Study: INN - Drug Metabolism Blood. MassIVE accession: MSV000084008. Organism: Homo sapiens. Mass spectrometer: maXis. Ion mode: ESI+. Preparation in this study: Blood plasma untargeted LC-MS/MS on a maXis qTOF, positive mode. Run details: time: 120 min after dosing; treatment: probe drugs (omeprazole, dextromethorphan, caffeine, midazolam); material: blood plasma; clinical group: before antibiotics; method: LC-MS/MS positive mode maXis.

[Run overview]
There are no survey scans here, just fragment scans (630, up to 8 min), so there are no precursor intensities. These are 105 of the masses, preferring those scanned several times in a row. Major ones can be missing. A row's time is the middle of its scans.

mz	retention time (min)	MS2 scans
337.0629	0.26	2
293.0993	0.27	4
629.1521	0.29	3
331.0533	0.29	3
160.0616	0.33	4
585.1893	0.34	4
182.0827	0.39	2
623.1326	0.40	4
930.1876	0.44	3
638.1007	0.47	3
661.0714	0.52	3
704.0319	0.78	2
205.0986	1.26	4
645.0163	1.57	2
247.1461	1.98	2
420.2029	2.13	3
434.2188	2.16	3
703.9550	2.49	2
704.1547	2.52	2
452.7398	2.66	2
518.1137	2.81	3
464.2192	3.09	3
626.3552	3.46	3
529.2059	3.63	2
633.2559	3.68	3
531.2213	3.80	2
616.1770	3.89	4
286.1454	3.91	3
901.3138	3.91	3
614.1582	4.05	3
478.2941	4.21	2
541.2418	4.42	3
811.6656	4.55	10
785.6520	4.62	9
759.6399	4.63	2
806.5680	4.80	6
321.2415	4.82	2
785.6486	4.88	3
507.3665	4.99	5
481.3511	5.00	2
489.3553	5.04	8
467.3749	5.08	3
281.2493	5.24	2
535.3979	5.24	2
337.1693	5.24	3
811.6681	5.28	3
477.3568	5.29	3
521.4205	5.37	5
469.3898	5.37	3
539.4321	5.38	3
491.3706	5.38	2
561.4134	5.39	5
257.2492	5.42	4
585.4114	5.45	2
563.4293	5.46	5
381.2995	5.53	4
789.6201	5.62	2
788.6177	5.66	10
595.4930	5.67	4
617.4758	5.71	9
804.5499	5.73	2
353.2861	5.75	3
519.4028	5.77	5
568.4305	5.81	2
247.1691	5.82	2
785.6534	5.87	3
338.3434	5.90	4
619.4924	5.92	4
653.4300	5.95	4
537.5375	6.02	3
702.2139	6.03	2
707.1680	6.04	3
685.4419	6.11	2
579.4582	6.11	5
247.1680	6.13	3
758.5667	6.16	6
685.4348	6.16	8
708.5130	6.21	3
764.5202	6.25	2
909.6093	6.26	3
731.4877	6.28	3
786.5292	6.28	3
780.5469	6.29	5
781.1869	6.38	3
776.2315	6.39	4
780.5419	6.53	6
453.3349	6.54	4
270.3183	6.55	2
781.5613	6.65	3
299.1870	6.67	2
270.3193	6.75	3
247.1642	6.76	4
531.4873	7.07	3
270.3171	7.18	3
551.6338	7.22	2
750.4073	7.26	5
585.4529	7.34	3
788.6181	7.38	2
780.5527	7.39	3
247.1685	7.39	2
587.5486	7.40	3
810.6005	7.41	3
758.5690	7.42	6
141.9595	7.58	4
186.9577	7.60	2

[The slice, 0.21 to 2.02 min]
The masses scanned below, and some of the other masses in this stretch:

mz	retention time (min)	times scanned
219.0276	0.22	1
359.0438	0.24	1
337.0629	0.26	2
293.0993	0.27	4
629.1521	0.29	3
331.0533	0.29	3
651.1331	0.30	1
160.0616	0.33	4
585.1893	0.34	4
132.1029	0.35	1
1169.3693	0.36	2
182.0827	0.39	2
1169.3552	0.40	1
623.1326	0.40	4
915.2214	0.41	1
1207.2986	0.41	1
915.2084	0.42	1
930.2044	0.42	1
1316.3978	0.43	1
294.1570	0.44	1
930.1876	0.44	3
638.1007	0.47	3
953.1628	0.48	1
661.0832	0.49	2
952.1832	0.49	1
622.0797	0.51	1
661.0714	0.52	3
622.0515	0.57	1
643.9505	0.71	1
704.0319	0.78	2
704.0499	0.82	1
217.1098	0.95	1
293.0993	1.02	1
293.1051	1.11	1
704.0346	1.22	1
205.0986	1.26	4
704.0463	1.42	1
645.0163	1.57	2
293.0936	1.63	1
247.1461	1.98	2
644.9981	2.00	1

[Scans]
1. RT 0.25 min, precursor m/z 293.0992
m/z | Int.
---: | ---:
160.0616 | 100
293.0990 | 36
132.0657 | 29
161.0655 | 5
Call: EDTA, C10H16N2O8, [M+H]+, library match (level 2). SMILES O=C(O)CN(CCN(CC(=O)O)CC(=O)O)CC(=O)O No standard was run, so an isomer is possible.
Fragment ions: 132.0657 C5H10NO3+; 160.0616 C6H10NO4+ (piece *CCN(CC(=O)O)CC(=O)O); 293.0990 precursor

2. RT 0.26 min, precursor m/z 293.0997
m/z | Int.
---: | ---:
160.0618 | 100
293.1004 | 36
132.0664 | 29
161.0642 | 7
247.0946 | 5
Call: Best structure, with high confidence: EDTA, O=C(O)CN(CCN(CC(=O)O)CC(=O)O)CC(=O)O (C10H16N2O8, [M+H]+). Likely class: Carboxylic acids and derivatives.
Structure candidates for C10H16N2O8 [M+H]+, most likely first: EDTA, O=C(O)CN(CCN(CC(=O)O)CC(=O)O)CC(=O)O, p=94%; something else, p=6%
Fragment ions: 132.0664 C5H10NO3+; 160.0618 C6H10NO4+ (piece *CCN(CC(=O)O)CC(=O)O); 247.0946 C9H15N2O6+; 293.1004 precursor

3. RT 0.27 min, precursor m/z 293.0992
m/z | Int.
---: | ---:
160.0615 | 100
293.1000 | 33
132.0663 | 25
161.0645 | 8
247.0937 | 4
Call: [M+H]+, C10H16N2O8, OC(=O)CN(CCN(CC(=O)O)CC(=O)O)CC(=O)O, EDTA [level 2] Regioisomers cannot be ruled out by MS2. Class: Organic acids and derivatives > Carboxylic acids and derivatives.
Fragment ions: 132.0663 C5H10NO3+; 160.0615 C6H10NO4+ (piece *CCN(CC(=O)O)CC(=O)O); 247.0937 C9H15N2O6+; 293.1000 precursor

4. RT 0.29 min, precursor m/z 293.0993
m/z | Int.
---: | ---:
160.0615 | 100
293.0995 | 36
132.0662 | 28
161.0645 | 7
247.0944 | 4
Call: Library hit: EDTA; C10H16N2O8; [M+H]+; O=C(O)CN(CCN(CC(=O)O)CC(=O)O)CC(=O)O. Class: Organic acids and derivatives > Carboxylic acids and derivatives.
Fragment ions: 132.0662 C5H10NO3+; 160.0615 C6H10NO4+ (piece *CCN(CC(=O)O)CC(=O)O); 247.0944 C9H15N2O6+; 293.0995 precursor

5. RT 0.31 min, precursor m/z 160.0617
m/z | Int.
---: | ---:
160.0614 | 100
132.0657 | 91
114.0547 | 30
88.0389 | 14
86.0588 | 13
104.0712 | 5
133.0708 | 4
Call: The ion is C6H10NO4+. May be an in-source fragment.
Fragment ions: 86.0588 C4H8NO+; 88.0389 C3H6NO2+; 104.0712 C4H10NO2+; 114.0547 C5H8NO2+; 132.0657 C5H10NO3+; 160.0614 precursor

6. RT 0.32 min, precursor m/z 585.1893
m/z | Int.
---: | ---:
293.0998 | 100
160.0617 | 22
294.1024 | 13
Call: Appears at about the same time as scan 1, and together they fit one molecule, C10H16N2O8, as [M+H]+ there and [2M+H]+ here. That would make the ion C20H33N4O16+.
Fragment ions: 160.0617 C6H10NO4+

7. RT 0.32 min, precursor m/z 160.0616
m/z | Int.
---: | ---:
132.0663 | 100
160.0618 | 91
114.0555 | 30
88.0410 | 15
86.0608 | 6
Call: The ion is C6H10NO4+. May be an in-source fragment.
Fragment ions: 86.0608 C4H8NO+; 88.0410 C3H6NO2+; 114.0555 C5H8NO2+; 132.0663 C5H10NO3+; 160.0618 precursor

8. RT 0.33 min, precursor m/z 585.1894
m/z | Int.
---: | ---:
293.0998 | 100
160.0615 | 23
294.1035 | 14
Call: Comes out with scan 1, and the two masses fit one molecule, C10H16N2O8, as [M+H]+ there and [2M+H]+ here. That would make the ion C20H33N4O16+.
Fragment ions: 160.0615 C6H10NO4+

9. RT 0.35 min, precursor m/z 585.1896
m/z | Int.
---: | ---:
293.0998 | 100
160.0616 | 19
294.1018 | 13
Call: Appears at about the same time as scan 1, and together they fit one molecule, C10H16N2O8, as [M+H]+ there and [2M+H]+ here. So this ion is probably C20H33N4O16+.
Fragment ions: 160.0616 C6H10NO4+

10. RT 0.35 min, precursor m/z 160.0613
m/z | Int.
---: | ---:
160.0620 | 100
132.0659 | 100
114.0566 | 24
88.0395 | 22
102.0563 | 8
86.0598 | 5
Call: The ion is C6H10NO4+.
Fragment ions: 86.0598 C4H8NO+; 88.0395 C3H6NO2+; 102.0563 C4H8NO2+; 114.0566 C5H8NO2+; 132.0659 C5H10NO3+; 160.0620 precursor

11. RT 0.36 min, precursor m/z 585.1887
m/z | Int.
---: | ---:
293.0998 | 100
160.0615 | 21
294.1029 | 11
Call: Appears at about the same time as scan 1, and the two masses fit one molecule, C10H16N2O8, as [M+H]+ there and [2M+H]+ here. That would make the ion C20H33N4O16+.
Fragment ions: 160.0615 C6H10NO4+

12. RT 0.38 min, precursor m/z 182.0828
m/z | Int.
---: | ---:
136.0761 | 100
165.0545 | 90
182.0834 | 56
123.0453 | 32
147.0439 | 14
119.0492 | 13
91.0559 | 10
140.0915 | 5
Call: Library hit: Tyrosine; C9H11NO3; [M+H]+; NC(Cc1ccc(O)cc1)C(=O)O. No standard was run, so an isomer is possible.
Fragment ions: 91.0559 C7H7+; 119.0492 C8H7O+; 123.0453 C7H7O2+; 136.0761 C8H10NO+; 147.0439 C9H7O2+; 165.0545 C9H9O3+; 182.0834 precursor

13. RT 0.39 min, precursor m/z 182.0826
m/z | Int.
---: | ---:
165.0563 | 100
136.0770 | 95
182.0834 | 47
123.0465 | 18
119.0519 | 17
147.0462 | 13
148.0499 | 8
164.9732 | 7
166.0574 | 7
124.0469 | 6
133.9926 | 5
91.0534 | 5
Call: C9H11NO3, seen as [M+H]+. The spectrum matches Tyrosine, NC(Cc1ccc(O)cc1)C(=O)O (MSI level 2). No standard was run, so an isomer is possible.
Fragment ions: 91.0534 C7H7+; 136.0770 C8H10NO+; 165.0563 C9H9O3+

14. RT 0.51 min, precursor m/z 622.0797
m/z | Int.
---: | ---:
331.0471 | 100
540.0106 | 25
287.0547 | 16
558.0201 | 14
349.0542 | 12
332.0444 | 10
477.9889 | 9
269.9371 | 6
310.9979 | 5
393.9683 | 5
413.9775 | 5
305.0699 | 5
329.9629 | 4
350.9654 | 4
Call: Unassigned.

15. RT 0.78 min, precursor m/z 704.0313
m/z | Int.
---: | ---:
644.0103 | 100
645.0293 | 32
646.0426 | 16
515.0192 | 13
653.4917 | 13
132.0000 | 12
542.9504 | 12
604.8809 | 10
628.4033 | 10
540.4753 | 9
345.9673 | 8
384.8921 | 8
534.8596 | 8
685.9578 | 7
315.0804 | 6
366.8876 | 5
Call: Best formula C18H20F3N3O21S as [M+H]+; not identified further.
Fragment ions: 132.0000 C3F2N3O+; 644.0103 C16H17F3N3O19S+; 646.0426 C16H19F3N3O21+

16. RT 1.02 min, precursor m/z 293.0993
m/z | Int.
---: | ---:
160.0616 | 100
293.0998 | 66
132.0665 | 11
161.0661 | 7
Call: Best structure, with high confidence: EDTA, O=C(O)CN(CCN(CC(=O)O)CC(=O)O)CC(=O)O (C10H16N2O8, [M+H]+). Likely class: Carboxylic acids and derivatives.
Structure candidates for C10H16N2O8 [M+H]+, most likely first: EDTA, O=C(O)CN(CCN(CC(=O)O)CC(=O)O)CC(=O)O, p=93%; something else, p=7%
Fragment ions: 132.0665 C5H10NO3+; 160.0616 C6H10NO4+ (piece *CCN(CC(=O)O)CC(=O)O); 293.0998 precursor

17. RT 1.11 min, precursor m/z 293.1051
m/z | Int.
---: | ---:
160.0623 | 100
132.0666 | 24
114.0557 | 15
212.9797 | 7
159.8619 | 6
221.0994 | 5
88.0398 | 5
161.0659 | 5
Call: Small ions: 114.0557 C5H8NO2+, 88.0398 C3H6NO2+.

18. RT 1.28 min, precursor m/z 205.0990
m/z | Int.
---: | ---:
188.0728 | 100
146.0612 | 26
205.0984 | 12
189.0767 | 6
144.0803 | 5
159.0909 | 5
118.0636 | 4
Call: [M+H]+ of Tryptophan (C11H12N2O2); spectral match. NC(Cc1c[nH]c2ccccc12)C(=O)O Alternative with the same formula: O=C(O)CNCc1c[nH]c2ccccc12.
Fragment ions: 118.0636 C8H8N+; 144.0803 C10H10N+; 146.0612 C9H8NO+; 159.0909 C10H11N2+; 188.0728 C11H10NO2+; 205.0984 precursor

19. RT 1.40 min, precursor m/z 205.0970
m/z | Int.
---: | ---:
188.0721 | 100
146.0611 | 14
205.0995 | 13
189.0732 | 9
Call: C11H12N2O2, seen as [M+H]+. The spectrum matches Tryptophan, O=C(O)C(N)Cc1c[nH]c2ccccc12 (MSI level 2). Class: Indoles and derivatives.
Fragment ions: 146.0611 C9H8NO+; 188.0721 C11H10NO2+; 205.0995 precursor

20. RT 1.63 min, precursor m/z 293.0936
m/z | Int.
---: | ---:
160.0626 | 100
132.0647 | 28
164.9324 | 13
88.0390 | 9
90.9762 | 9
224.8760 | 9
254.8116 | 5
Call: Small ions: 132.0647 C5H10NO3+, 88.0390 C3H6NO2+. Candidate ion formulas, none certain: C17H13N2O3+, score 0.12.

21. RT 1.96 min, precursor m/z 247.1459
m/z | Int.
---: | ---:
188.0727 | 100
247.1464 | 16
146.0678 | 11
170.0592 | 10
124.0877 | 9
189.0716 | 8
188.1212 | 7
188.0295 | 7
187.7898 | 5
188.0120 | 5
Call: The ion is C14H19N2O2+.
Fragment ions: 170.0592 C11H8NO+; 188.0727 C11H10NO2+; 247.1464 precursor

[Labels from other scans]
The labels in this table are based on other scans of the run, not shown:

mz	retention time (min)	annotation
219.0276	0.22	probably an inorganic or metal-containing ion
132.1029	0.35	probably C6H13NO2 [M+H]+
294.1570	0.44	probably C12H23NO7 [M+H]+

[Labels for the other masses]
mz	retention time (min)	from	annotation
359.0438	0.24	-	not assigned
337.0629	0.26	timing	probably [M+2Na-H]+ of the molecule that gives 293.0993 (putatively EDTA), usually a lab contaminant
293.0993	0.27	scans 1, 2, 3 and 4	putatively EDTA, C10H16N2O8 [M+H]+, usually a lab contaminant
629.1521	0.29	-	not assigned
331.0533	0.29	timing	probably [M+K]+ of the molecule that gives 293.0993 (putatively EDTA), usually a lab contaminant
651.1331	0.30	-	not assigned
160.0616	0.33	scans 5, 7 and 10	C6H10NO4+
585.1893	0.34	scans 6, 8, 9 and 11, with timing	probably [2M+H]+ of the molecule that gives 293.0993 (putatively EDTA), usually a lab contaminant
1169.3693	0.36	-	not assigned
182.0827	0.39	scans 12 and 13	putatively Tyrosine, C9H11NO3 [M+H]+
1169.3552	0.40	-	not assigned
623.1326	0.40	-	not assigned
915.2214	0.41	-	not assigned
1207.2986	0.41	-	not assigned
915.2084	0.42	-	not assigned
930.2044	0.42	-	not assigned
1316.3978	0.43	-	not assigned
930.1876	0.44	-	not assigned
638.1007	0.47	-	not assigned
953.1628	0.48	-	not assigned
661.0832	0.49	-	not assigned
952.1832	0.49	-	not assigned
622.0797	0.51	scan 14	not assigned
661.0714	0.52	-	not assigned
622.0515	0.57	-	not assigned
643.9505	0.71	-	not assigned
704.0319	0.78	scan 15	probably C18H20F3N3O21S [M+H]+
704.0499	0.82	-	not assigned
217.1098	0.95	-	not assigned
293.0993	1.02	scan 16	EDTA, C10H16N2O8 [M+H]+, usually a lab contaminant
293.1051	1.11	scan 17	not assigned
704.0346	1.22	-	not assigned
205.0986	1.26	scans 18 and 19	putatively Tryptophan or an isomer, C11H12N2O2 [M+H]+
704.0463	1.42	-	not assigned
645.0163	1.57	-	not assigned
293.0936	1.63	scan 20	not assigned
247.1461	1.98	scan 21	C14H19N2O2+
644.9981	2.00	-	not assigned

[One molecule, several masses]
- At 0.27 min, 4 masses probably come from one molecule, putatively EDTA (C10H16N2O8), usually a lab contaminant: 293.0993 [M+H]+, 331.0533 [M+K]+, 337.0629 [M+2Na-H]+ and 585.1893 [2M+H]+.